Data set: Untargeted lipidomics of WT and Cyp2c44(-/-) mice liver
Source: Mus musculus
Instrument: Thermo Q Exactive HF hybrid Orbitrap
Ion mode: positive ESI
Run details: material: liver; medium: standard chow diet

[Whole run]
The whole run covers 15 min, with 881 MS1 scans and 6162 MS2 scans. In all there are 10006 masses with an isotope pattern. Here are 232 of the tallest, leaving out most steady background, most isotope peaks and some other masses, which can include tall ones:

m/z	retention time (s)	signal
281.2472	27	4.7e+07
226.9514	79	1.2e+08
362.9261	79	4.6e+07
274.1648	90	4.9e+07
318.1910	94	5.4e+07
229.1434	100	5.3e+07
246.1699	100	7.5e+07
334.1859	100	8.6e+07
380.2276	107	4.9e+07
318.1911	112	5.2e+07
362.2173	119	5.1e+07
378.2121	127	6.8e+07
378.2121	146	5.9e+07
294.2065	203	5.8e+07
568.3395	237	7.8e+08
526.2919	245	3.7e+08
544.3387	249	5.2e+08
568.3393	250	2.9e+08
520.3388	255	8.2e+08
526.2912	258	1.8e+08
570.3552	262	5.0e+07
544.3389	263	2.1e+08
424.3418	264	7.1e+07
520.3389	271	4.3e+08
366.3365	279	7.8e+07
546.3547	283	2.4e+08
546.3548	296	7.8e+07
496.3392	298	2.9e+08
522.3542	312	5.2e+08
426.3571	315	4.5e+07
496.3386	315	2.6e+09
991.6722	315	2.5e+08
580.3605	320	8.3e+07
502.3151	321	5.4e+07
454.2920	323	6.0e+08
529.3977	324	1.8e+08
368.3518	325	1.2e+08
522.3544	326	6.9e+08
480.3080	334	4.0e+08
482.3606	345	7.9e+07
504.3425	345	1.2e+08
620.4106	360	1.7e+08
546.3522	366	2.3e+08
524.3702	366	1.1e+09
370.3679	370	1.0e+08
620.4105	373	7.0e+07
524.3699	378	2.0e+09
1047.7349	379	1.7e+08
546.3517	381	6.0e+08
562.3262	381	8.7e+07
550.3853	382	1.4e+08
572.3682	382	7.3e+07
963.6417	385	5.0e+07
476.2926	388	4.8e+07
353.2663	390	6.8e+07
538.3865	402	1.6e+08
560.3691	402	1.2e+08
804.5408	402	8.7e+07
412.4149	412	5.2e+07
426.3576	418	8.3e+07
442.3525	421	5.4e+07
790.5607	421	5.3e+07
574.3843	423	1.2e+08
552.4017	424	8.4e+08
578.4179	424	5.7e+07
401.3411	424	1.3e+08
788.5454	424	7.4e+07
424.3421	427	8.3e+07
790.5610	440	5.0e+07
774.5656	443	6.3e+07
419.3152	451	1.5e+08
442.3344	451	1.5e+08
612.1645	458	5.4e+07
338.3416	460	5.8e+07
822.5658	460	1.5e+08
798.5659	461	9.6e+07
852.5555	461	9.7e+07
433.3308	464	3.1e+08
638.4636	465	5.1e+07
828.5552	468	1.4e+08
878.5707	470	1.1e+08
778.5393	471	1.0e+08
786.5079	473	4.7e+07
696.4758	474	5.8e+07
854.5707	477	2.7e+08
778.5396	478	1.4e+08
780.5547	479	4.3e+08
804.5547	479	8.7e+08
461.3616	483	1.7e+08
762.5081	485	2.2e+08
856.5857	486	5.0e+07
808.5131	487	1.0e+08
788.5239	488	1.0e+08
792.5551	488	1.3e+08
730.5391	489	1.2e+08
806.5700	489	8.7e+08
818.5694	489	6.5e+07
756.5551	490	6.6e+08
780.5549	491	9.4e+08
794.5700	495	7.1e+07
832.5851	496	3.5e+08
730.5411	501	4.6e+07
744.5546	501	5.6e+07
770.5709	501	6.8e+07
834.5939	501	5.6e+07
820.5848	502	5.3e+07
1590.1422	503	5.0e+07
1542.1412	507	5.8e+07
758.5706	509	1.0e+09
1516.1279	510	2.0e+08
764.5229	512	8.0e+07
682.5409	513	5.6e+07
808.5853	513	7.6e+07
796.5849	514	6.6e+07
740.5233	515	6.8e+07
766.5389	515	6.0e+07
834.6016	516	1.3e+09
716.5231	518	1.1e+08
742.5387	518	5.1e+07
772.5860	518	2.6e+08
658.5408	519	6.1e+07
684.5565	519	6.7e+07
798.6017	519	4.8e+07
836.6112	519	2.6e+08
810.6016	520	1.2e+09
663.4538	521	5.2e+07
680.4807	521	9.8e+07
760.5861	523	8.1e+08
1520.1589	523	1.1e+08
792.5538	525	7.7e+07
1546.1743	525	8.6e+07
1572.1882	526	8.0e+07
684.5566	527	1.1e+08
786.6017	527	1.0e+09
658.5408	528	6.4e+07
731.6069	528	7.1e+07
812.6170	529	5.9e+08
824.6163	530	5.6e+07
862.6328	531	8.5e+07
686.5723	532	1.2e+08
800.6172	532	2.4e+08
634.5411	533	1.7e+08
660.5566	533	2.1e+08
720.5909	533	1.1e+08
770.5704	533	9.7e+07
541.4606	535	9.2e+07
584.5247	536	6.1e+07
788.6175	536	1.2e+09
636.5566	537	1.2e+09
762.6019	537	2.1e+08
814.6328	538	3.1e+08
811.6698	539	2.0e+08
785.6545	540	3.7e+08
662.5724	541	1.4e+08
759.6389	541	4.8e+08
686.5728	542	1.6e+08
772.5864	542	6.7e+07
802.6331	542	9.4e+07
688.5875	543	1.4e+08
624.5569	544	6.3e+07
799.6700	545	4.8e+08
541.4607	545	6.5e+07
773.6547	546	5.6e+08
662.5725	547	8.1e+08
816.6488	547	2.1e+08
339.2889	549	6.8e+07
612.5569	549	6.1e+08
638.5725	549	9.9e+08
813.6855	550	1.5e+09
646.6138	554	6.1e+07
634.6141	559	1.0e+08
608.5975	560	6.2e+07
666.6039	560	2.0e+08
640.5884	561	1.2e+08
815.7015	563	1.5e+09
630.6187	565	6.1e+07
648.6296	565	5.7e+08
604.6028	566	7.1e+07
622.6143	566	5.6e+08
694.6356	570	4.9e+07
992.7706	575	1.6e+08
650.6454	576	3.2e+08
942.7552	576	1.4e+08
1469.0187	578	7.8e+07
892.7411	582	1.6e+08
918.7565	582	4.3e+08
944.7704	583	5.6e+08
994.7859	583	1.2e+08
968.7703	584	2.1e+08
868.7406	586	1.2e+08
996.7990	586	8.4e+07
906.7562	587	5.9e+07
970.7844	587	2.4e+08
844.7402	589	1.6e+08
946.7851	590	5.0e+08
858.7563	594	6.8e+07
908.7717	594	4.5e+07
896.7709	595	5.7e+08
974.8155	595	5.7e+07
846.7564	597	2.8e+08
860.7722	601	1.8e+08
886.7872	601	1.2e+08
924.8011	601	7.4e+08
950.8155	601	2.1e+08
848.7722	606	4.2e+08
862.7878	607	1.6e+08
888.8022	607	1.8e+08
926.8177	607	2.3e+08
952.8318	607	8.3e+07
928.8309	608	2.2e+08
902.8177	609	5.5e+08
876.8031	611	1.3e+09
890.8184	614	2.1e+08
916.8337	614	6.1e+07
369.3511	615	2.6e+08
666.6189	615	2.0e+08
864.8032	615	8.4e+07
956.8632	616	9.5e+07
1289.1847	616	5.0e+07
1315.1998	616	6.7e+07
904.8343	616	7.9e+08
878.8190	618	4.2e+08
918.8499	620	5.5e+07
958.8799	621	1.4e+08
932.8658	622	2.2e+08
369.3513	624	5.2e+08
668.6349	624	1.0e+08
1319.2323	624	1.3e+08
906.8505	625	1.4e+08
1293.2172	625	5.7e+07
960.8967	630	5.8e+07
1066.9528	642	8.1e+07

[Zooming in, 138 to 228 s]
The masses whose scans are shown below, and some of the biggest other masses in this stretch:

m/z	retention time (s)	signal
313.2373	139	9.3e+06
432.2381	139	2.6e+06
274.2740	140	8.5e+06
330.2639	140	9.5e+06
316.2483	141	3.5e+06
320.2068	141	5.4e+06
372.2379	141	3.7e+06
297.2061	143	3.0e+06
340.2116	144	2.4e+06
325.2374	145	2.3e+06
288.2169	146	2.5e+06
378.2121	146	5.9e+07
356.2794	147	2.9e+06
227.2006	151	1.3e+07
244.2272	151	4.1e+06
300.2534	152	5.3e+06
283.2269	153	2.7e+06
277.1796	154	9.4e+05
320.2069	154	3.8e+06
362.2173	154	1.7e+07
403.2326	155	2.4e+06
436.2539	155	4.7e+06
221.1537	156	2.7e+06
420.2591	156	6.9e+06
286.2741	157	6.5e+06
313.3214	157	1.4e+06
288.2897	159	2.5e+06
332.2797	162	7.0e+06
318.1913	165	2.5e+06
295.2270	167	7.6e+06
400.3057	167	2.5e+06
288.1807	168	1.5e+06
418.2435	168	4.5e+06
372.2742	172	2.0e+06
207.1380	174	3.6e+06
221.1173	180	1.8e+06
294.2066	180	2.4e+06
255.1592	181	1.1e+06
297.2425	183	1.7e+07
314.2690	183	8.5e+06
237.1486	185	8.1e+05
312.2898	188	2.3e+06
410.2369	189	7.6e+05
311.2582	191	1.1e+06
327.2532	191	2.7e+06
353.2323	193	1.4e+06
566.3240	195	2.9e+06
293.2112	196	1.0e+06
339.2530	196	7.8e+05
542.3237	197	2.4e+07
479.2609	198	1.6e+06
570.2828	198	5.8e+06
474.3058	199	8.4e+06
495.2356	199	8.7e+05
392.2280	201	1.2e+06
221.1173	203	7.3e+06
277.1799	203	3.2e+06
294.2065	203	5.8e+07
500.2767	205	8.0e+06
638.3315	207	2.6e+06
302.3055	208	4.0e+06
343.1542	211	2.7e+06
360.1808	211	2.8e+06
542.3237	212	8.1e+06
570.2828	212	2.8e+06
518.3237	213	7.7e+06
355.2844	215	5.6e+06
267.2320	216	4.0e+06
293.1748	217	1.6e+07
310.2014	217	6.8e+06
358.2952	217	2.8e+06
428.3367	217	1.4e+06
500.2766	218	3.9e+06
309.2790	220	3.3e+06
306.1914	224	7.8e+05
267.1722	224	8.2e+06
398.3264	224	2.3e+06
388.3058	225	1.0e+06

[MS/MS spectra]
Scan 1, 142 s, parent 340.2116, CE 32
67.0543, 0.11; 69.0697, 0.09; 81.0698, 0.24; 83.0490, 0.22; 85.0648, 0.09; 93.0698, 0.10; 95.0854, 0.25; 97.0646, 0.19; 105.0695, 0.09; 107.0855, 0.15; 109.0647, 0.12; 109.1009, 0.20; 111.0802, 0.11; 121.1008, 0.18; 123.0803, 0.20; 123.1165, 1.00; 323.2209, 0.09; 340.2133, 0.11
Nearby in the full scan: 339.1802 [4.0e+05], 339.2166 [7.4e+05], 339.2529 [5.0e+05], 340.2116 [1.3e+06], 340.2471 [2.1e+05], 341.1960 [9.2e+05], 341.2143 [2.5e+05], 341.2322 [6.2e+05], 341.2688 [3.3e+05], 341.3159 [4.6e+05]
Likely formula C18H26O5 ([M+NH4]+, ion C18H30NO5+).
Peak formulas, by exact mass:
67.0543 = C5H7+
69.0697 = C5H9+
81.0698 = C6H9+
83.0490 = C5H7O+
85.0648 = C5H9O+
93.0698 = C7H9+
95.0854 = C7H11+
97.0646 = C6H9O+
105.0695 = C8H9+
107.0855 = C8H11+
109.0647 = C7H9O+
109.1009 = C8H13+
111.0802 = C7H11O+
340.2133 = C18H30NO5+ (precursor)

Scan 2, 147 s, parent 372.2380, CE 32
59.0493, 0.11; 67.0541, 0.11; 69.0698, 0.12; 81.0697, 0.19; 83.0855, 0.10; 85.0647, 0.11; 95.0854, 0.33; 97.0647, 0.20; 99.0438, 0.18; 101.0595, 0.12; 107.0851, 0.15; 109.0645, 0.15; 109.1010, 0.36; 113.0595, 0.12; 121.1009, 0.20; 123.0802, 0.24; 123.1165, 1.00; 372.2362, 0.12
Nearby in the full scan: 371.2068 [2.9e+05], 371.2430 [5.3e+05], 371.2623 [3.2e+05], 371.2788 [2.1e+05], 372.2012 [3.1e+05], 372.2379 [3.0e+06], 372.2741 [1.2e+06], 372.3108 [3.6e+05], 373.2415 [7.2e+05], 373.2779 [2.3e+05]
Best ion formula, uncertain: C19H34NO6+.
Peak formulas, by exact mass:
59.0493 = C3H7O+
67.0541 = C5H7+
69.0698 = C5H9+
81.0697 = C6H9+
83.0855 = C6H11+
85.0647 = C5H9O+
95.0854 = C7H11+
97.0647 = C6H9O+
99.0438 = C5H7O2+
101.0595 = C5H9O2+
107.0851 = C8H11+
109.0645 = C7H9O+
109.1010 = C8H13+
113.0595 = C6H9O2+
372.2362 = C19H34NO6+ (precursor)

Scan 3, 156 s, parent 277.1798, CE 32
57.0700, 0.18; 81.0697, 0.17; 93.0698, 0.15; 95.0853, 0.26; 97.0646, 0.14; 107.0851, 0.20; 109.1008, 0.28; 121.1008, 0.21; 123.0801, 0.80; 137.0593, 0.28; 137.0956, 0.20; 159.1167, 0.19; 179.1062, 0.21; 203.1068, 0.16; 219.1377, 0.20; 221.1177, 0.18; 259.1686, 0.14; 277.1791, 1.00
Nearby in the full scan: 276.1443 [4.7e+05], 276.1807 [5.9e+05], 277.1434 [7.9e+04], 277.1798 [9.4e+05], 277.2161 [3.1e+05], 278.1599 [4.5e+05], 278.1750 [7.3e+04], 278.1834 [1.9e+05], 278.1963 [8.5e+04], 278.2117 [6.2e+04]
Composition C17H25O3+; not identified further.
Peak formulas, by exact mass:
57.0700 = C4H9+
81.0697 = C6H9+ (loss of C11H16O3)
93.0698 = C7H9+ (loss of C10H16O3)
95.0853 = C7H11+ (loss of C10H14O3)
97.0646 = C6H9O+ (loss of C11H16O2)
107.0851 = C8H11+ (loss of C9H14O3)
109.1008 = C8H13+ (loss of C9H12O3)
137.0593 = C8H9O2+ (loss of C9H16O)
137.0956 = C9H13O+ (loss of C8H12O2)
159.1167 = C12H15+ (loss of C5H10O3)
179.1062 = C11H15O2+ (loss of C6H10O)
203.1068 = C13H15O2+ (loss of C4H10O)
219.1377 = C14H19O2+ (loss of C3H6O)
221.1177 = C13H17O3+ (loss of C4H8)
259.1686 = C17H23O2+ (loss of H2O)
277.1791 = C17H25O3+ (precursor)

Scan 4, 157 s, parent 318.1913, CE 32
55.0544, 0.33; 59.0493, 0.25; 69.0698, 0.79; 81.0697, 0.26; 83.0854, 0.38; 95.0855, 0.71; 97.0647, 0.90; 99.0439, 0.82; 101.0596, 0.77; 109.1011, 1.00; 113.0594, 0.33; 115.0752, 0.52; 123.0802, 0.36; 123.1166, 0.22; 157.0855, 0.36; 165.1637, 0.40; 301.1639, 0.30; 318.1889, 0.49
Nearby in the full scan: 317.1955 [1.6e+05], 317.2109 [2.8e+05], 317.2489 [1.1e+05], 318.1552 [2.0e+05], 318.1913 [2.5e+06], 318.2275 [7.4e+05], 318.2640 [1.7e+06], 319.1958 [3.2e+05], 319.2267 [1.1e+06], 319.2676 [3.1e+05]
Likely formula C15H24O6 ([M+NH4]+, ion C15H28NO6+). The spectrum may be mixed.
Peak formulas, by exact mass:
55.0544 = C4H7+
59.0493 = C3H7O+
69.0698 = C5H9+
81.0697 = C6H9+
83.0854 = C6H11+
95.0855 = C7H11+
97.0647 = C6H9O+
99.0439 = C5H7O2+
101.0596 = C5H9O2+
109.1011 = C8H13+
113.0594 = C6H9O2+
115.0752 = C6H11O2+
157.0855 = C8H13O3+ (loss of C7H15NO3)
165.1637 = C12H21+ (loss of C3H7NO6)
301.1639 = C15H25O6+ (loss of NH3)
318.1889 = C15H28NO6+ (precursor)

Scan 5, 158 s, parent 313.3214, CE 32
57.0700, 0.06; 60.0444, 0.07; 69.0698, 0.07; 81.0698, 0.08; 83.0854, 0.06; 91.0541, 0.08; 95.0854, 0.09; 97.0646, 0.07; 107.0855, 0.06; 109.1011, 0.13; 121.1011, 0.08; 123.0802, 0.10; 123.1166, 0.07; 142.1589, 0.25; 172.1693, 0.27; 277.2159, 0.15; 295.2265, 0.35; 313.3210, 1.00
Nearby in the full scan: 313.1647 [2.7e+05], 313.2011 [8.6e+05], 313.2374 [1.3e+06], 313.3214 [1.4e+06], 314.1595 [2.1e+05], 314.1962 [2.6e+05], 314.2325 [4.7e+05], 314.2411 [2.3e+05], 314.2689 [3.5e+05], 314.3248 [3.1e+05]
Best ion formula, uncertain: C19H41N2O+. This spectrum alone may not be enough to confirm it. The spectrum may be mixed.
Peak formulas, by exact mass:
57.0700 = C4H9+
60.0444 = C2H6NO+
69.0698 = C5H9+
81.0698 = C6H9+
83.0854 = C6H11+
91.0541 = C7H7+
95.0854 = C7H11+
97.0646 = C6H9O+
107.0855 = C8H11+
109.1011 = C8H13+
142.1589 = C9H20N+ (loss of C10H21NO)
172.1693 = C10H22NO+ (loss of C9H19N)
313.3210 = C19H41N2O+ (precursor)

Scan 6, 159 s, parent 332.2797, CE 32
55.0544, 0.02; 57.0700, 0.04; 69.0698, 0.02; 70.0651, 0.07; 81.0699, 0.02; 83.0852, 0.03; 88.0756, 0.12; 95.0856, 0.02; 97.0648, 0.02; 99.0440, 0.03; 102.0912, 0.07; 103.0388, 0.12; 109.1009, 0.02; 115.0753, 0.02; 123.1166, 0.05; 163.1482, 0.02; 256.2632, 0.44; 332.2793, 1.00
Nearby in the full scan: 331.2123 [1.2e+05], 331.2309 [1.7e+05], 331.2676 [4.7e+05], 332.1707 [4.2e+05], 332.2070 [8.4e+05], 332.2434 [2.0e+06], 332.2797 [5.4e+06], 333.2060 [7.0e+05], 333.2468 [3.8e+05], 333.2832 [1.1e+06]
Best ion formula, uncertain: C18H38NO4+.
Peak formulas, by exact mass:
55.0544 = C4H7+
57.0700 = C4H9+
69.0698 = C5H9+
70.0651 = C4H8N+
81.0699 = C6H9+
83.0852 = C6H11+
88.0756 = C4H10NO+
95.0856 = C7H11+
97.0648 = C6H9O+
99.0440 = C5H7O2+
102.0912 = C5H12NO+
103.0388 = C4H7O3+
109.1009 = C8H13+
115.0753 = C6H11O2+
163.1482 = C12H19+
256.2632 = C16H34NO+ (loss of C2H4O3)
332.2793 = C18H38NO4+ (precursor)

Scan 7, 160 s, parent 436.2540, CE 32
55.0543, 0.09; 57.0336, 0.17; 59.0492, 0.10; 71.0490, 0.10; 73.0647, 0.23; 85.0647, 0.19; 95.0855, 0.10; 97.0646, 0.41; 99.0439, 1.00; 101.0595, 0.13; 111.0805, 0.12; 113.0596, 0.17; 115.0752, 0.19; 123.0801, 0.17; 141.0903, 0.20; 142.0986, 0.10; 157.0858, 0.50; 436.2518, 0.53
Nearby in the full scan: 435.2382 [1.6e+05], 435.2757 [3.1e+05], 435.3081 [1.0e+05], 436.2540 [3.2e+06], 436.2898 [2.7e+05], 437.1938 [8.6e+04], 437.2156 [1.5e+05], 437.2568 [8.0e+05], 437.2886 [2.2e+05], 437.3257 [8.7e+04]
Likely formula C20H34O9 ([M+NH4]+, ion C20H38NO9+). A better scan would help confirm this.
Peak formulas, by exact mass:
55.0543 = C4H7+
57.0336 = C3H5O+
59.0492 = C3H7O+
71.0490 = C4H7O+
73.0647 = C4H9O+
85.0647 = C5H9O+
95.0855 = C7H11+
97.0646 = C6H9O+
99.0439 = C5H7O2+
101.0595 = C5H9O2+
111.0805 = C7H11O+
113.0596 = C6H9O2+
115.0752 = C6H11O2+
141.0903 = C8H13O2+
157.0858 = C8H13O3+
436.2518 = C20H38NO9+ (precursor)

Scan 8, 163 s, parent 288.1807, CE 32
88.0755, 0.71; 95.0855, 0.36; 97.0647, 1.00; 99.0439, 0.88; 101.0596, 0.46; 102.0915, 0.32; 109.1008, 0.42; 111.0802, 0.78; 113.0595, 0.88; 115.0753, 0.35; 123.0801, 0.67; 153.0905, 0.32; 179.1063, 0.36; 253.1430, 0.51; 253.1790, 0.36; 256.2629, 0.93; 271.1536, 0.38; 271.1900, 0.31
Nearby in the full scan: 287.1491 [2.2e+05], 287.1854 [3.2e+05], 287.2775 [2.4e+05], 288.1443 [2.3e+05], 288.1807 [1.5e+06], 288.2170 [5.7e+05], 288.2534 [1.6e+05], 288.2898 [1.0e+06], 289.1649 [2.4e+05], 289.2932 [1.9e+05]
Best ion formula, uncertain: C14H26NO5+. The spectrum may be mixed.
Peak formulas, by exact mass:
95.0855 = C7H11+ (loss of C7H15NO5)
97.0647 = C6H9O+ (loss of C8H17NO4)
99.0439 = C5H7O2+ (loss of C9H19NO3)
101.0596 = C5H9O2+ (loss of C9H17NO3)
109.1008 = C8H13+ (loss of C6H13NO5)
111.0802 = C7H11O+ (loss of C7H15NO4)
113.0595 = C6H9O2+ (loss of C8H17NO3)
115.0753 = C6H11O2+ (loss of C8H15NO3)
153.0905 = C9H13O2+ (loss of C5H13NO3)
179.1063 = C11H15O2+
253.1430 = C14H21O4+ (loss of H2O + NH3)
271.1536 = C14H23O5+ (loss of NH3)

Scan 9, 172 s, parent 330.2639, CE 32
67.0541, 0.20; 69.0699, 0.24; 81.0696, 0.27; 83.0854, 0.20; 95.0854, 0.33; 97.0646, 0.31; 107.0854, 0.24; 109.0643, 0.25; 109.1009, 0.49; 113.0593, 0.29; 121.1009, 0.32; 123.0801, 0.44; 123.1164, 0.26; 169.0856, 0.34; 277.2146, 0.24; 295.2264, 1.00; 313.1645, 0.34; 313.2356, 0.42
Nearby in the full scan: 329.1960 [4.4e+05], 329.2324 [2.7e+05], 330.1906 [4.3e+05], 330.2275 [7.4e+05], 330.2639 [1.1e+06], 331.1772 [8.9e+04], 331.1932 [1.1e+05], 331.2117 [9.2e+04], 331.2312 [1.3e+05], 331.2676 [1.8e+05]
Likely formula C18H32O4 ([M+NH4]+, ion C18H36NO4+). The spectrum may be mixed.
Peak formulas, by exact mass:
67.0541 = C5H7+
69.0699 = C5H9+
81.0696 = C6H9+
83.0854 = C6H11+
95.0854 = C7H11+
97.0646 = C6H9O+
107.0854 = C8H11+
109.0643 = C7H9O+
109.1009 = C8H13+
113.0593 = C6H9O2+
169.0856 = C9H13O3+
277.2146 = C18H29O2+ (loss of 2 H2O + NH3)
295.2264 = C18H31O3+ (loss of H2O + NH3)
313.2356 = C18H33O4+ (loss of NH3)

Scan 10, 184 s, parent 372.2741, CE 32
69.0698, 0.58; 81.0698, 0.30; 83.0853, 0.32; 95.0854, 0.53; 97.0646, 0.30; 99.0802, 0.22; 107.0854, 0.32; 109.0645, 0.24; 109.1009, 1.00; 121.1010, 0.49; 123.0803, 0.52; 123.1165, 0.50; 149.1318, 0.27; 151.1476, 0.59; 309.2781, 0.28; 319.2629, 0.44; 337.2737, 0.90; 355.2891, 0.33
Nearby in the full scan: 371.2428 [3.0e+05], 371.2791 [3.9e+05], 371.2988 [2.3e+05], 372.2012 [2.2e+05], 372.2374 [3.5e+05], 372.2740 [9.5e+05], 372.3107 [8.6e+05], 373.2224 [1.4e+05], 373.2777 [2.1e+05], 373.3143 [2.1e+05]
Likely formula C20H34O5 ([M+NH4]+, ion C20H38NO5+). The spectrum may be mixed.
Structure candidates, most likely first:
CCC1OC(=O)C(C)=CC(C)C(O)C(C)CCC(=O)C(C)C(O)C1C as [M+NH4]+, p=17%
CCC1OC(=O)C(C)C(O)C(C)C(=O)C(C)CCC(=O)C(C)CC1C as [M+NH4]+, p=16%
2-(pentadecanoylamino)pentanedioic acid, CCCCCCCCCCCCCCC(=O)NC(CCC(=O)O)C(=O)O as [M+H]+ (in silico), p=10%
none of these, p=57%
Peak formulas, by exact mass:
69.0698 = C5H9+
81.0698 = C6H9+
83.0853 = C6H11+
95.0854 = C7H11+
97.0646 = C6H9O+
99.0802 = C6H11O+
107.0854 = C8H11+
109.0645 = C7H9O+
109.1009 = C8H13+
149.1318 = C11H17+
151.1476 = C11H19+

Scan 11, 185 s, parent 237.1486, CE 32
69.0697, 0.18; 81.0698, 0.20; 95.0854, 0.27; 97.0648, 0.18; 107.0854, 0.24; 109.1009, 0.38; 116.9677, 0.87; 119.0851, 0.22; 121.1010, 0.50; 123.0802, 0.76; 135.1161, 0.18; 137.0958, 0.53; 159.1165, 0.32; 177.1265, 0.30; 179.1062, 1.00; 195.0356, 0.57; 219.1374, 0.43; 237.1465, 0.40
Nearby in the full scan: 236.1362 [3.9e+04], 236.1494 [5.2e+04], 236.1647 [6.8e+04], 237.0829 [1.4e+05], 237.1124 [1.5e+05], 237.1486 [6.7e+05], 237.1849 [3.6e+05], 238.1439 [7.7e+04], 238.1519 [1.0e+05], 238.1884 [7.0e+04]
Best ion formula, uncertain: C14H21O3+. The spectrum may be mixed.
Peak formulas, by exact mass:
69.0697 = C5H9+ (loss of C9H12O3)
81.0698 = C6H9+ (loss of C8H12O3)
95.0854 = C7H11+ (loss of C7H10O3)
97.0648 = C6H9O+ (loss of C8H12O2)
107.0854 = C8H11+ (loss of C6H10O3)
109.1009 = C8H13+ (loss of C6H8O3)
119.0851 = C9H11+ (loss of C5H10O3)
135.1161 = C10H15+ (loss of C4H6O3)
137.0958 = C9H13O+ (loss of C5H8O2)
159.1165 = C12H15+ (loss of C2H6O3)
177.1265 = C12H17O+ (loss of C2H4O2)
179.1062 = C11H15O2+ (loss of C3H6O)
219.1374 = C14H19O2+ (loss of H2O)
237.1465 = C14H21O3+ (precursor)

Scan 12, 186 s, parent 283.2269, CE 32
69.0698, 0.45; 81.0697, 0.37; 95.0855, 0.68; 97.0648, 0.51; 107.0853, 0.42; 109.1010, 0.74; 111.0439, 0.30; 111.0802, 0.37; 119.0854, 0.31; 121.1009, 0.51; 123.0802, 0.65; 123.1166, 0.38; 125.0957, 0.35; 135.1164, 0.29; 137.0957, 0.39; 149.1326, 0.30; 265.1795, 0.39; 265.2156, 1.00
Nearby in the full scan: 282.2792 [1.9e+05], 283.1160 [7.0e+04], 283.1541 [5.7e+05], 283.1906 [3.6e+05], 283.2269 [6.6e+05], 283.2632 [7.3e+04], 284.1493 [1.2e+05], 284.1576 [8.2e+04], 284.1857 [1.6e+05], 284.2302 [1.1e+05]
Likely formula C17H30O3 ([M+H]+, ion C17H31O3+). The spectrum may be mixed.
Peak formulas, by exact mass:
69.0698 = C5H9+
81.0697 = C6H9+
95.0855 = C7H11+ (loss of C10H20O3)
97.0648 = C6H9O+ (loss of C11H22O2)
107.0853 = C8H11+ (loss of C9H20O3)
109.1010 = C8H13+ (loss of C9H18O3)
111.0439 = C6H7O2+ (loss of C11H24O)
111.0802 = C7H11O+ (loss of C10H20O2)
119.0854 = C9H11+
125.0957 = C8H13O+ (loss of C9H18O2)
135.1164 = C10H15+ (loss of C7H16O3)
137.0957 = C9H13O+ (loss of C8H18O2)
149.1326 = C11H17+ (loss of C6H14O3)
265.2156 = C17H29O2+ (loss of H2O)

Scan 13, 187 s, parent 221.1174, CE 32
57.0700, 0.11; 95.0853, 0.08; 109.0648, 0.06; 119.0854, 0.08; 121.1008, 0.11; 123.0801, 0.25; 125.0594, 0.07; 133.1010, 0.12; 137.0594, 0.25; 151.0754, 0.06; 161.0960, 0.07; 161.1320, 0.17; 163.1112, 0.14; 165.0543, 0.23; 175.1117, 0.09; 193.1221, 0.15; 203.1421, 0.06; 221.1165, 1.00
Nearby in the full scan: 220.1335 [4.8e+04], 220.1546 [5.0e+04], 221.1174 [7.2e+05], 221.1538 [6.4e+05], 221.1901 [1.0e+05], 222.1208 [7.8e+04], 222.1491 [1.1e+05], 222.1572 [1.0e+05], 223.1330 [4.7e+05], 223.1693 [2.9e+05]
Best ion formula, uncertain: C13H17O3+. This spectrum alone may not be enough to confirm it. The spectrum may be mixed.
Peak formulas, by exact mass:
57.0700 = C4H9+ (loss of C9H8O3)
95.0853 = C7H11+ (loss of C6H6O3)
109.0648 = C7H9O+ (loss of C6H8O2)
119.0854 = C9H11+ (loss of C4H6O3)
125.0594 = C7H9O2+ (loss of C6H8O)
133.1010 = C10H13+ (loss of C3H4O3)
137.0594 = C8H9O2+ (loss of C5H8O)
151.0754 = C9H11O2+ (loss of C4H6O)
161.0960 = C11H13O+ (loss of C2H4O2)
163.1112 = C11H15O+ (loss of C2H2O2)
165.0543 = C9H9O3+ (loss of C4H8)
175.1117 = C12H15O+ (loss of CH2O2)
193.1221 = C12H17O2+ (loss of CO)
221.1165 = C13H17O3+ (precursor)

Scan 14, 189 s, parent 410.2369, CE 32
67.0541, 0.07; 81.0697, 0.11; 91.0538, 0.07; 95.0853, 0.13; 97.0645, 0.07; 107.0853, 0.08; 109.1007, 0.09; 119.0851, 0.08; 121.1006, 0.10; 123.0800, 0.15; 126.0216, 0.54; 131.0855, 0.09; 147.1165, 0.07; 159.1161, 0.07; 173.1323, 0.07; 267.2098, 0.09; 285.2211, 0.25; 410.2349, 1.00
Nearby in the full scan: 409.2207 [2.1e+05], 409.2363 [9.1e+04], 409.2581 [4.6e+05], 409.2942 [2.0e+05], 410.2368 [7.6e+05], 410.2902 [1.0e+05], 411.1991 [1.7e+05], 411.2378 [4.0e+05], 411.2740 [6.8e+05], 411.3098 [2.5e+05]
[M+H]+ of C22H35NO4S. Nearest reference: FA 20:5 amide of taurine; the fit is partial.
Peak formulas, by exact mass:
81.0697 = C6H9+
91.0538 = C7H7+
95.0853 = C7H11+
107.0853 = C8H11+
109.1007 = C8H13+
119.0851 = C9H11+
126.0216 = C2H8NO3S+
131.0855 = C10H11+
147.1165 = C11H15+
159.1161 = C12H15+
173.1323 = C13H17+
267.2098 = C20H27+
285.2211 = C20H29O+ (loss of C2H7NO3S)
410.2349 = C22H36NO4S+ (precursor)

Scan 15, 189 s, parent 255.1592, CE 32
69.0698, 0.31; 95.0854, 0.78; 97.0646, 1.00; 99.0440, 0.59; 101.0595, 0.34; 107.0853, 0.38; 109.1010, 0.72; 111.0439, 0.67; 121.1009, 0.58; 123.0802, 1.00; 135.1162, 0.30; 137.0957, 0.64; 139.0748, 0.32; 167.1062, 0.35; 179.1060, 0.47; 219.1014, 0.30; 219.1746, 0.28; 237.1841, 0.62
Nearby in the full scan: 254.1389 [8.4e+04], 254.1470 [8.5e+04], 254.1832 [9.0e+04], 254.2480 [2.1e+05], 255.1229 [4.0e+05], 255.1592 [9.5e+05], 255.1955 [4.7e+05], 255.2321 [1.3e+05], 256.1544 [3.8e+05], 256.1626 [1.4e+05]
Likely formula C14H22O4 ([M+H]+, ion C14H23O4+). The spectrum may be mixed.
Peak formulas, by exact mass:
69.0698 = C5H9+ (loss of C9H14O4)
95.0854 = C7H11+ (loss of C7H12O4)
97.0646 = C6H9O+ (loss of C8H14O3)
99.0440 = C5H7O2+ (loss of C9H16O2)
101.0595 = C5H9O2+ (loss of C9H14O2)
107.0853 = C8H11+ (loss of C6H12O4)
109.1010 = C8H13+ (loss of C6H10O4)
111.0439 = C6H7O2+ (loss of C8H16O2)
135.1162 = C10H15+ (loss of C4H8O4)
137.0957 = C9H13O+ (loss of C5H10O3)
139.0748 = C8H11O2+ (loss of C6H12O2)
167.1062 = C10H15O2+ (loss of C4H8O2)
179.1060 = C11H15O2+ (loss of C3H8O2)

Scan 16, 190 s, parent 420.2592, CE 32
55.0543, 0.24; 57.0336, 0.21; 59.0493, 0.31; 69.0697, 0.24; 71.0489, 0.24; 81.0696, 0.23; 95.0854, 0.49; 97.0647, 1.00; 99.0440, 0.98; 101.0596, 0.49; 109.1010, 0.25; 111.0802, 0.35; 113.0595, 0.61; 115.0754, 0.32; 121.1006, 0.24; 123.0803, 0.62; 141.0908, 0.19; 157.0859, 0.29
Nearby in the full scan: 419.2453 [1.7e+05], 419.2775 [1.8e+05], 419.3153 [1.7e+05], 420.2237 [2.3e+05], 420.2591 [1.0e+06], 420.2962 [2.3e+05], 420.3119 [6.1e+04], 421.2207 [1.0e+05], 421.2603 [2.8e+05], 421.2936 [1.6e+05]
Tentative formulas, best first: C20H38NO8+, score 0.63; C24H38NO3S+, score 0.09. If C20H38NO8+: assigned ions: 157.0859 C8H13O3+, 141.0908 C8H13O2+, 115.0754 C6H11O2+, 113.0595 C6H9O2+, 111.0802 C7H11O+, 109.1010 C8H13+, 101.0596 C5H9O2+, 99.0440 C5H7O2+, 97.0647 C6H9O+, 95.0854 C7H11+, 81.0696 C6H9+, 71.0489 C4H7O+, 69.0697 C5H9+, 59.0493 C3H7O+, 57.0336 C3H5O+, 55.0543 C4H7+. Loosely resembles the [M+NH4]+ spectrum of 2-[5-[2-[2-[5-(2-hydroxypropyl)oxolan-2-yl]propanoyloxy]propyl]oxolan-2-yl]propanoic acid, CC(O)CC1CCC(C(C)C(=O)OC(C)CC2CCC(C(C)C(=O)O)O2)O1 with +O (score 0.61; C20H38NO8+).

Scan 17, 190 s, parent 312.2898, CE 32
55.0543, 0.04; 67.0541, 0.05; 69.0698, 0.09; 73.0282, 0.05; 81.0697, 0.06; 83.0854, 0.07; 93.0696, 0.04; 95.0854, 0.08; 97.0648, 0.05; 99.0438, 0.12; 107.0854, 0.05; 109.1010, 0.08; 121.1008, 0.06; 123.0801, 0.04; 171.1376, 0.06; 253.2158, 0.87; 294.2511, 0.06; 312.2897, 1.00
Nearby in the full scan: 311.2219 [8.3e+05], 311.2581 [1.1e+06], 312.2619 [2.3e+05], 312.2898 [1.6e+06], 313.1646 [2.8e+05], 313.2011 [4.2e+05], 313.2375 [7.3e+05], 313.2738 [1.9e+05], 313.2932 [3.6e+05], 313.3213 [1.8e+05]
Likely formula C19H38NO2 ([M]+, ion C19H38NO2+).
Peak formulas, by exact mass:
55.0543 = C4H7+
67.0541 = C5H7+
69.0698 = C5H9+
73.0282 = C3H5O2+
81.0697 = C6H9+
83.0854 = C6H11+
93.0696 = C7H9+
95.0854 = C7H11+
97.0648 = C6H9O+
99.0438 = C5H7O2+
107.0854 = C8H11+
109.1010 = C8H13+
171.1376 = C10H19O2+ (loss of C9H19N)
253.2158 = C16H29O2+ (loss of C3H9N)
312.2897 = C19H38NO2+ (precursor)

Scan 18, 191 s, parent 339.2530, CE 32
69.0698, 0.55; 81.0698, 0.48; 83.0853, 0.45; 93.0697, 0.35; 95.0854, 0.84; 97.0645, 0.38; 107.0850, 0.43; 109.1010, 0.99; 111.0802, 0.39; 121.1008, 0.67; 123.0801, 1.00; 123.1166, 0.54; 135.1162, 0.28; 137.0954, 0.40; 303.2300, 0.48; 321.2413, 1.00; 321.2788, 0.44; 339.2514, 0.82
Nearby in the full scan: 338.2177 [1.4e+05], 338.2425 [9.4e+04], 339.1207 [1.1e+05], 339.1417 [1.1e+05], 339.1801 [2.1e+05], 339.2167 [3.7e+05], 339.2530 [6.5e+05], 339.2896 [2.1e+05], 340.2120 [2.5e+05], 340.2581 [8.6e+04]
Likely formula C20H34O4 ([M+H]+, ion C20H35O4+). The spectrum may be mixed.
Peak formulas, by exact mass:
69.0698 = C5H9+
81.0698 = C6H9+
83.0853 = C6H11+
93.0697 = C7H9+
95.0854 = C7H11+
97.0645 = C6H9O+
107.0850 = C8H11+
109.1010 = C8H13+
111.0802 = C7H11O+
135.1162 = C10H15+
137.0954 = C9H13O+
303.2300 = C20H31O2+ (loss of 2 H2O)
321.2413 = C20H33O3+ (loss of H2O)
339.2514 = C20H35O4+ (precursor)

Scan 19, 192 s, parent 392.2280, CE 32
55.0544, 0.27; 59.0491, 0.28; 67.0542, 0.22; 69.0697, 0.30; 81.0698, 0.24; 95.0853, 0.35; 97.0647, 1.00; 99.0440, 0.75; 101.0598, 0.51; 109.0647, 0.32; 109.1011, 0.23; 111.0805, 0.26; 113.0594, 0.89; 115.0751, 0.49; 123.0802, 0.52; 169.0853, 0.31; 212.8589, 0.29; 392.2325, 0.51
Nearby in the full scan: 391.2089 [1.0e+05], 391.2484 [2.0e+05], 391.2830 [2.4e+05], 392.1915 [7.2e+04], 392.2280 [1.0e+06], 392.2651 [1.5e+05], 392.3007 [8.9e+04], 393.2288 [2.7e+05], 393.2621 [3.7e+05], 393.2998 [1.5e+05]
Tentative formulas, best first: C18H34NO8+, score 0.62. If C18H34NO8+: assigned product ions: 169.0853 C9H13O3+, 115.0751 C6H11O2+, 113.0594 C6H9O2+, 111.0805 C7H11O+, 109.1011 C8H13+, 109.0647 C7H9O+, 101.0598 C5H9O2+, 99.0440 C5H7O2+, 97.0647 C6H9O+, 95.0853 C7H11+, 81.0698 C6H9+, 69.0697 C5H9+, 67.0542 C5H7+, 59.0491 C3H7O+, 55.0544 C4H7+.

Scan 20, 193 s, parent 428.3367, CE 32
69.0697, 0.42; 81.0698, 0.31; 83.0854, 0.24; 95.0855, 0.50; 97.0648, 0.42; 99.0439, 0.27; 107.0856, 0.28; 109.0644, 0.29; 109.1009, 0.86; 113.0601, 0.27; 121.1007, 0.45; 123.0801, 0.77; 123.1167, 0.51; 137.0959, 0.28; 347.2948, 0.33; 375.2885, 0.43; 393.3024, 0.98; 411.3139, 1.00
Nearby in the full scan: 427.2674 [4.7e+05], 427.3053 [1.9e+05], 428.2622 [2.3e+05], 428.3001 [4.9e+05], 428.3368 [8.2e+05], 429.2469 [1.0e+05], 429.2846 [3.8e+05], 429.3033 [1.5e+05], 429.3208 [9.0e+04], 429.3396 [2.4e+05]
Likely formula C24H42O5 ([M+NH4]+, ion C24H46NO5+). The spectrum may be mixed.
Peak formulas, by exact mass:
69.0697 = C5H9+
81.0698 = C6H9+
83.0854 = C6H11+
95.0855 = C7H11+
97.0648 = C6H9O+
99.0439 = C5H7O2+
107.0856 = C8H11+
109.0644 = C7H9O+
109.1009 = C8H13+
113.0601 = C6H9O2+
137.0959 = C9H13O+
347.2948 = C23H39O2+
375.2885 = C24H39O3+ (loss of 2 H2O + NH3)

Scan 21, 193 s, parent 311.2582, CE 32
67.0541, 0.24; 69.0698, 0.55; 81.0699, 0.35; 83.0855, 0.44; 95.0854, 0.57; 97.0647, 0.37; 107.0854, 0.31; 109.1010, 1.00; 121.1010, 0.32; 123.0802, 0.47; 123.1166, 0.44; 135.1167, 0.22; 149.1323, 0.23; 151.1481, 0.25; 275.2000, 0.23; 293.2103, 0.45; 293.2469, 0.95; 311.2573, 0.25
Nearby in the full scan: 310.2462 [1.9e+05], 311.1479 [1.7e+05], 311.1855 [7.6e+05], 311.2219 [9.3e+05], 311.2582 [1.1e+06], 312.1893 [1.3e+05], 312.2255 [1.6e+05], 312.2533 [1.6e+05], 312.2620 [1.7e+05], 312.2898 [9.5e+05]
Composition C19H35O3+; not identified further.
Peak formulas, by exact mass:
67.0541 = C5H7+
69.0698 = C5H9+
81.0699 = C6H9+
83.0855 = C6H11+
95.0854 = C7H11+
97.0647 = C6H9O+
107.0854 = C8H11+
109.1010 = C8H13+
135.1167 = C10H15+ (loss of C9H20O3)
149.1323 = C11H17+ (loss of C8H18O3)
151.1481 = C11H19+ (loss of C8H16O3)
293.2469 = C19H33O2+ (loss of H2O)
311.2573 = C19H35O3+ (precursor)

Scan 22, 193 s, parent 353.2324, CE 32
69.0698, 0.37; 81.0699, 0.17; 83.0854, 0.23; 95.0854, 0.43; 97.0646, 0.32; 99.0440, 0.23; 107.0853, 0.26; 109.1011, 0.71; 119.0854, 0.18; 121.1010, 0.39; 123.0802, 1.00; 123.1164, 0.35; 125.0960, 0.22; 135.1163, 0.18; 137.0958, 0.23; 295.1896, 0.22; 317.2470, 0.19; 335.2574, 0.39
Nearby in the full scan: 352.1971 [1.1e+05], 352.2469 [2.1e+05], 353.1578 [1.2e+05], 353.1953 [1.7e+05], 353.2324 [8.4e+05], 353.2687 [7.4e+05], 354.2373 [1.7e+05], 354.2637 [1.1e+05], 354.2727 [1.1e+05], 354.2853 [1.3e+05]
Likely formula C20H32O5 ([M+H]+, ion C20H33O5+). The spectrum may be mixed.
Peak formulas, by exact mass:
69.0698 = C5H9+
81.0699 = C6H9+
83.0854 = C6H11+
95.0854 = C7H11+
97.0646 = C6H9O+
99.0440 = C5H7O2+
107.0853 = C8H11+
109.1011 = C8H13+
119.0854 = C9H11+
125.0960 = C8H13O+
135.1163 = C10H15+
137.0958 = C9H13O+
295.1896 = C17H27O4+ (loss of C3H6O)

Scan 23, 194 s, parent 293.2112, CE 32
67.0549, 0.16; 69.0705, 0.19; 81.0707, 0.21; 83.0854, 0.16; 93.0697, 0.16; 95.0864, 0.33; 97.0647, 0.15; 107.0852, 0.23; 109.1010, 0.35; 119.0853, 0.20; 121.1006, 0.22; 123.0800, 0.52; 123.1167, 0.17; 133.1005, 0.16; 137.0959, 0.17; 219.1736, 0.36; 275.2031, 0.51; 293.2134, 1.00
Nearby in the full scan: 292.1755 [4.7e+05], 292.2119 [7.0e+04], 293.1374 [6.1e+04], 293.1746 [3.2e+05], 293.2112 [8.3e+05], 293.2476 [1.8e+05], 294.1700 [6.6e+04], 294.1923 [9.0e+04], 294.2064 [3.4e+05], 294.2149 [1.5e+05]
Low-mass fragments fit 133.1005 C10H13+, 119.0853 C9H11+, 109.1010 C8H13+, 107.0852 C8H11+, 93.0697 C7H9+, 83.0854 C6H11+, 81.0707 C6H9+, 69.0705 C5H9+, 67.0549 C5H7+.

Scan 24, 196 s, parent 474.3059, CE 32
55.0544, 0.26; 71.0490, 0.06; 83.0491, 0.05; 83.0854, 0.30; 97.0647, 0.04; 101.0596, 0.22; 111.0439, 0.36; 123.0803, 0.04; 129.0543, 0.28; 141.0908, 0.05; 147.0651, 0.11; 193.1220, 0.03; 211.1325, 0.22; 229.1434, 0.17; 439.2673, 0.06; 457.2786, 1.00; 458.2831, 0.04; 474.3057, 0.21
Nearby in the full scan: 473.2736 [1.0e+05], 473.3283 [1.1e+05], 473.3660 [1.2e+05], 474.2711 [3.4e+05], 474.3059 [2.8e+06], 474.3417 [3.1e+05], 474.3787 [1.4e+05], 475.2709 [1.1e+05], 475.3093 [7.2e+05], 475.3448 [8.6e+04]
Likely formula C24H40O8 ([M+NH4]+, ion C24H44NO8+).
Structure candidates for C24H40O8 [M+NH4]+, most likely first:
O=C1CCCCC(=O)OCCCCCCOC(=O)CCCCC(=O)OCCCCCCO1 (in silico), p=20%
none of these, p=80%
Peak formulas, by exact mass:
55.0544 = C4H7+
71.0490 = C4H7O+
83.0491 = C5H7O+
83.0854 = C6H11+
97.0647 = C6H9O+
101.0596 = C5H9O2+
111.0439 = C6H7O2+
129.0543 = C6H9O3+
141.0908 = C8H13O2+
147.0651 = C6H11O4+
211.1325 = C12H19O3+
229.1434 = C12H21O4+
439.2673 = C24H39O7+ (loss of H2O + NH3)
457.2786 = C24H41O8+ (loss of NH3)
474.3057 = C24H44NO8+ (precursor)

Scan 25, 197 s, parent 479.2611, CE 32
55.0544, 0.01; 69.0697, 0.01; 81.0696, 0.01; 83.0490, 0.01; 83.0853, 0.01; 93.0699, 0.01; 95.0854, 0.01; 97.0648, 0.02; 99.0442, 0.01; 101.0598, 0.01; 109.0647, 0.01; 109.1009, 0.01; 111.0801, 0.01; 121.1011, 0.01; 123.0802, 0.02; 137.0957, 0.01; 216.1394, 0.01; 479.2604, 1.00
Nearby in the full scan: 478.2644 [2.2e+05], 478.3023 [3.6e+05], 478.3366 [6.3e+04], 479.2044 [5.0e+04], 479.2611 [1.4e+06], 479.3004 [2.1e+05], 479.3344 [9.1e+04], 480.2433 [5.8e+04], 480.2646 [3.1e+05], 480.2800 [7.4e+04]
Comes out with scan 24, and together they fit one molecule, C24H40O8, as [M+NH4]+ there and [M+Na]+ here. The ion is then C24H40NaO8+.
Peak formulas, by exact mass:
55.0544 = C4H7+
69.0697 = C5H9+
81.0696 = C6H9+
83.0490 = C5H7O+
83.0853 = C6H11+
93.0699 = C7H9+
95.0854 = C7H11+
97.0648 = C6H9O+
99.0442 = C5H7O2+
101.0598 = C5H9O2+
109.0647 = C7H9O+
109.1009 = C8H13+
111.0801 = C7H11O+
137.0957 = C9H13O+
479.2604 = C24H40NaO8+ (precursor)

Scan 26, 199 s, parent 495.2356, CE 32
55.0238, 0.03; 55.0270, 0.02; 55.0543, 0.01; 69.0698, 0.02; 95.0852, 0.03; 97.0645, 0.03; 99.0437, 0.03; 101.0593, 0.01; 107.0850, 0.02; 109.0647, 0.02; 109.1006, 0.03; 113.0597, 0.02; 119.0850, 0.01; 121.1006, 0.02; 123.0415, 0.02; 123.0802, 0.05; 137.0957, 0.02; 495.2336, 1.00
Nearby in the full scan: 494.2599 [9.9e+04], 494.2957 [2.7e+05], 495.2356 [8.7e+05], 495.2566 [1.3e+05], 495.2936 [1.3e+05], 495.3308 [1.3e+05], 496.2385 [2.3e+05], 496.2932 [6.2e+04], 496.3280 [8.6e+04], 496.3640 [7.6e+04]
Appears at about the same time as scan 24, and the two masses fit one molecule, C24H40O8, as [M+NH4]+ there and [M+K]+ here. So this ion is probably C24H40KO8+.
Peak formulas, by exact mass:
55.0543 = C4H7+
69.0698 = C5H9+
95.0852 = C7H11+
97.0645 = C6H9O+
99.0437 = C5H7O2+
101.0593 = C5H9O2+
107.0850 = C8H11+
109.0647 = C7H9O+
109.1006 = C8H13+
113.0597 = C6H9O2+
119.0850 = C9H11+
137.0957 = C9H13O+
495.2336 = C24H40KO8+ (precursor)

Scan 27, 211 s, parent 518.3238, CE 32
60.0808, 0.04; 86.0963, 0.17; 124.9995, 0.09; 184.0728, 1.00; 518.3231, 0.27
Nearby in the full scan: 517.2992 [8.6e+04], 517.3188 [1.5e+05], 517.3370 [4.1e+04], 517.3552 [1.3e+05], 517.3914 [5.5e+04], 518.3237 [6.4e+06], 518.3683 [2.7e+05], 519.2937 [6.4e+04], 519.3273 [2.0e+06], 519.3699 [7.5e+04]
Likely formula C26H48NO7P ([M+H]+, ion C26H49NO7P+).
Peak formulas, by exact mass:
86.0963 = C5H12N+
124.9995 = C2H6O4P+
184.0728 = C5H15NO4P+
518.3231 = C26H49NO7P+ (precursor)

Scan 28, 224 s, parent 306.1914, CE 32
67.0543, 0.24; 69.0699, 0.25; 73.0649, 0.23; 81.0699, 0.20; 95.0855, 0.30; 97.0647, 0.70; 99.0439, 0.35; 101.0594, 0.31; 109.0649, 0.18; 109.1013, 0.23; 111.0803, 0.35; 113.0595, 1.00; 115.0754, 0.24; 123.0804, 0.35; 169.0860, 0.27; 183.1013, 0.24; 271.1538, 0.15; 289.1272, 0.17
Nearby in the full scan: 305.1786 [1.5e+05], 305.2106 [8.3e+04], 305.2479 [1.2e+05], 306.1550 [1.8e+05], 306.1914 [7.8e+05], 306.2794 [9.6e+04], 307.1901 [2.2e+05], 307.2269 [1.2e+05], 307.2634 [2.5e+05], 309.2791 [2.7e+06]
Likely formula C14H24O6 ([M+NH4]+, ion C14H28NO6+).
Peak formulas, by exact mass:
67.0543 = C5H7+
69.0699 = C5H9+
73.0649 = C4H9O+
81.0699 = C6H9+
95.0855 = C7H11+
97.0647 = C6H9O+
99.0439 = C5H7O2+
101.0594 = C5H9O2+
109.0649 = C7H9O+
109.1013 = C8H13+ (loss of C6H15NO6)
111.0803 = C7H11O+ (loss of C7H17NO5)
113.0595 = C6H9O2+ (loss of C8H19NO4)
115.0754 = C6H11O2+ (loss of C8H17NO4)
271.1538 = C14H23O5+ (loss of H2O + NH3)

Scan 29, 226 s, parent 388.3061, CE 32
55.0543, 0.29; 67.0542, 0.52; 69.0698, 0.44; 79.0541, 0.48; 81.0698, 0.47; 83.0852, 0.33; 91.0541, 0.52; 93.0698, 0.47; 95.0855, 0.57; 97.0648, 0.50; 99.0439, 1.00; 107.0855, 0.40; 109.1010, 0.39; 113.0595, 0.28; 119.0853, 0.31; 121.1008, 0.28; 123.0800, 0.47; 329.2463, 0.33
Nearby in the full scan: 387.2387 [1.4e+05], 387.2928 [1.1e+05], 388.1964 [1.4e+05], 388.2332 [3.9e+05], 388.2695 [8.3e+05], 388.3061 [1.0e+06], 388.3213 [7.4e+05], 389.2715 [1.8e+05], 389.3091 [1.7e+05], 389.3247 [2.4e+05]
Best ion formula, uncertain: C21H42NO5+. The spectrum may be mixed.
Peak formulas, by exact mass:
55.0543 = C4H7+
67.0542 = C5H7+
69.0698 = C5H9+
79.0541 = C6H7+
81.0698 = C6H9+
83.0852 = C6H11+
91.0541 = C7H7+
93.0698 = C7H9+
95.0855 = C7H11+
97.0648 = C6H9O+
99.0439 = C5H7O2+
107.0855 = C8H11+
109.1010 = C8H13+
113.0595 = C6H9O2+
119.0853 = C9H11+

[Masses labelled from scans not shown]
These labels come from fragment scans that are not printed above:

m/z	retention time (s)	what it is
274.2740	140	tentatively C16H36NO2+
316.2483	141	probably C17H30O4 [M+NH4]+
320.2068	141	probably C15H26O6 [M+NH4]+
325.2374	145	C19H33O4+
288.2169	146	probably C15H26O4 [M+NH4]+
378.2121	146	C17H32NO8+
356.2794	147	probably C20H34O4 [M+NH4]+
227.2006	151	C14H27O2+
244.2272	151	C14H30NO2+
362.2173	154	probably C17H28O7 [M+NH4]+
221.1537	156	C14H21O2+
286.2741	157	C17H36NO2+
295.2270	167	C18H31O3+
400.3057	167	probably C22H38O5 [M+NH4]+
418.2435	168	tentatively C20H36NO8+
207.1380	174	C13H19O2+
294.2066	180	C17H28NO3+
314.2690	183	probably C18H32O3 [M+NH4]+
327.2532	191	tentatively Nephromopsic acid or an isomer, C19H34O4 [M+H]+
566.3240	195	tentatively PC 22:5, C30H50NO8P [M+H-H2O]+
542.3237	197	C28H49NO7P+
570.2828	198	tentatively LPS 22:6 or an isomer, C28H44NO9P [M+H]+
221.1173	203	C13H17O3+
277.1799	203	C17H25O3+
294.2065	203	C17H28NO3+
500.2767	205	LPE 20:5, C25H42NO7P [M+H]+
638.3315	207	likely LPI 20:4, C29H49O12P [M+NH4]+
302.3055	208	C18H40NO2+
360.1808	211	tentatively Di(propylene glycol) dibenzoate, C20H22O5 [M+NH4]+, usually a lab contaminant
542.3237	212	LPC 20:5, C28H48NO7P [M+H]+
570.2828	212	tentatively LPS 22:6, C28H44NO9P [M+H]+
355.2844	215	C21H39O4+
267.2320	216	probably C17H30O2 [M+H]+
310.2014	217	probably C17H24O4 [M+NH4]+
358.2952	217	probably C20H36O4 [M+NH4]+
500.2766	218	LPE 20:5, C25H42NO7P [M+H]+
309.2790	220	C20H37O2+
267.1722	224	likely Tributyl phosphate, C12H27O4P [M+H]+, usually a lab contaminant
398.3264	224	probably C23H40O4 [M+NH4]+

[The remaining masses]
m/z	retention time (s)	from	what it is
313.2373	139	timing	probably [M+H]+ of the molecule that gives 330.2639 (C18H32O4)
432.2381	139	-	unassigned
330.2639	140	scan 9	probably C18H32O4 [M+NH4]+ (the spectrum may be mixed)
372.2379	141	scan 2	tentatively C19H34NO6+
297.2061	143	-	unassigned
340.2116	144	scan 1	probably C18H26O5 [M+NH4]+
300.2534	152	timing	probably [M+NH4]+ of the molecule that gives 283.2269 (C17H30O3)
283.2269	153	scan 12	probably C17H30O3 [M+H]+ (the spectrum may be mixed)
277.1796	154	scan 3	C17H25O3+
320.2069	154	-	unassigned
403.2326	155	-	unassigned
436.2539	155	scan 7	probably C20H34O9 [M+NH4]+
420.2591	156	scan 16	unassigned
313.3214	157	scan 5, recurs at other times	tentatively C19H41N2O+ (the spectrum may be mixed) (perhaps background, or a peak's tail)
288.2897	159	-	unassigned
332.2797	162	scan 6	tentatively C18H38NO4+
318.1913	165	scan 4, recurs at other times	probably C15H24O6 [M+NH4]+ (the spectrum may be mixed) (perhaps background, or a peak's tail)
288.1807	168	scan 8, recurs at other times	tentatively C14H26NO5+ (the spectrum may be mixed) (perhaps background, or a peak's tail)
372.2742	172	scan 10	probably C20H34O5 [M+NH4]+ (the spectrum may be mixed)
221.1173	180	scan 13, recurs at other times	tentatively C13H17O3+ (the spectrum may be mixed) (perhaps background, or a peak's tail)
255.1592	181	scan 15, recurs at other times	probably C14H22O4 [M+H]+ (the spectrum may be mixed) (perhaps background, or a peak's tail)
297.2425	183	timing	probably [M+H]+ of the molecule that gives 314.2690 (C18H32O3)
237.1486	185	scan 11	tentatively C14H21O3+ (the spectrum may be mixed)
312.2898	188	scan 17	probably C19H38NO2 [M]+
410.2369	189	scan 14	tentatively FA 20:5 amide of taurine or an isomer, C22H35NO4S [M+H]+
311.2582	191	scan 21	C19H35O3+
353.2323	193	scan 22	probably C20H32O5 [M+H]+ (the spectrum may be mixed)
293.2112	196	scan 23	unassigned
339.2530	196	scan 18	probably C20H34O4 [M+H]+ (the spectrum may be mixed)
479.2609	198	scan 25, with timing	probably [M+Na]+ of the molecule that gives 474.3058 (C24H40O8)
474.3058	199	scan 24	probably C24H40O8 [M+NH4]+
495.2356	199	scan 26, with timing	probably [M+K]+ of the molecule that gives 474.3058 (C24H40O8)
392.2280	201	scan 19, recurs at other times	unassigned (perhaps background, or a peak's tail)
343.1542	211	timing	probably [M+H]+ of the molecule that gives 360.1808 (tentatively Di(propylene glycol) dibenzoate), usually a lab contaminant
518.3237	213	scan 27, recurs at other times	probably C26H48NO7P [M+H]+ (perhaps background, or a peak's tail)
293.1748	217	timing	probably [M+H]+ of the molecule that gives 310.2014 (C17H24O4)
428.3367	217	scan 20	probably C24H42O5 [M+NH4]+ (the spectrum may be mixed)
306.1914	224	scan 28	probably C14H24O6 [M+NH4]+
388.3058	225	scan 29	tentatively C21H42NO5+ (the spectrum may be mixed)

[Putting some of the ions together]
- At 140 s, 2 masses probably come from one molecule, C18H32O4: 330.2639 [M+NH4]+ and 313.2373 [M+H]+.
- At 153 s, 2 masses probably come from one molecule, C17H30O3: 283.2269 [M+H]+ and 300.2534 [M+NH4]+.
- At 183 s, 2 masses probably come from one molecule, C18H32O3: 314.2690 [M+NH4]+ and 297.2425 [M+H]+.
- At 199 s, 3 masses probably come from one molecule, C24H40O8: 474.3058 [M+NH4]+, 479.2609 [M+Na]+ and 495.2356 [M+K]+.
- At 211 s, 2 masses probably come from one molecule, tentatively Di(propylene glycol) dibenzoate (C20H22O5), usually a lab contaminant: 360.1808 [M+NH4]+ and 343.1542 [M+H]+.
- At 217 s, 2 masses probably come from one molecule, C17H24O4: 310.2014 [M+NH4]+ and 293.1748 [M+H]+.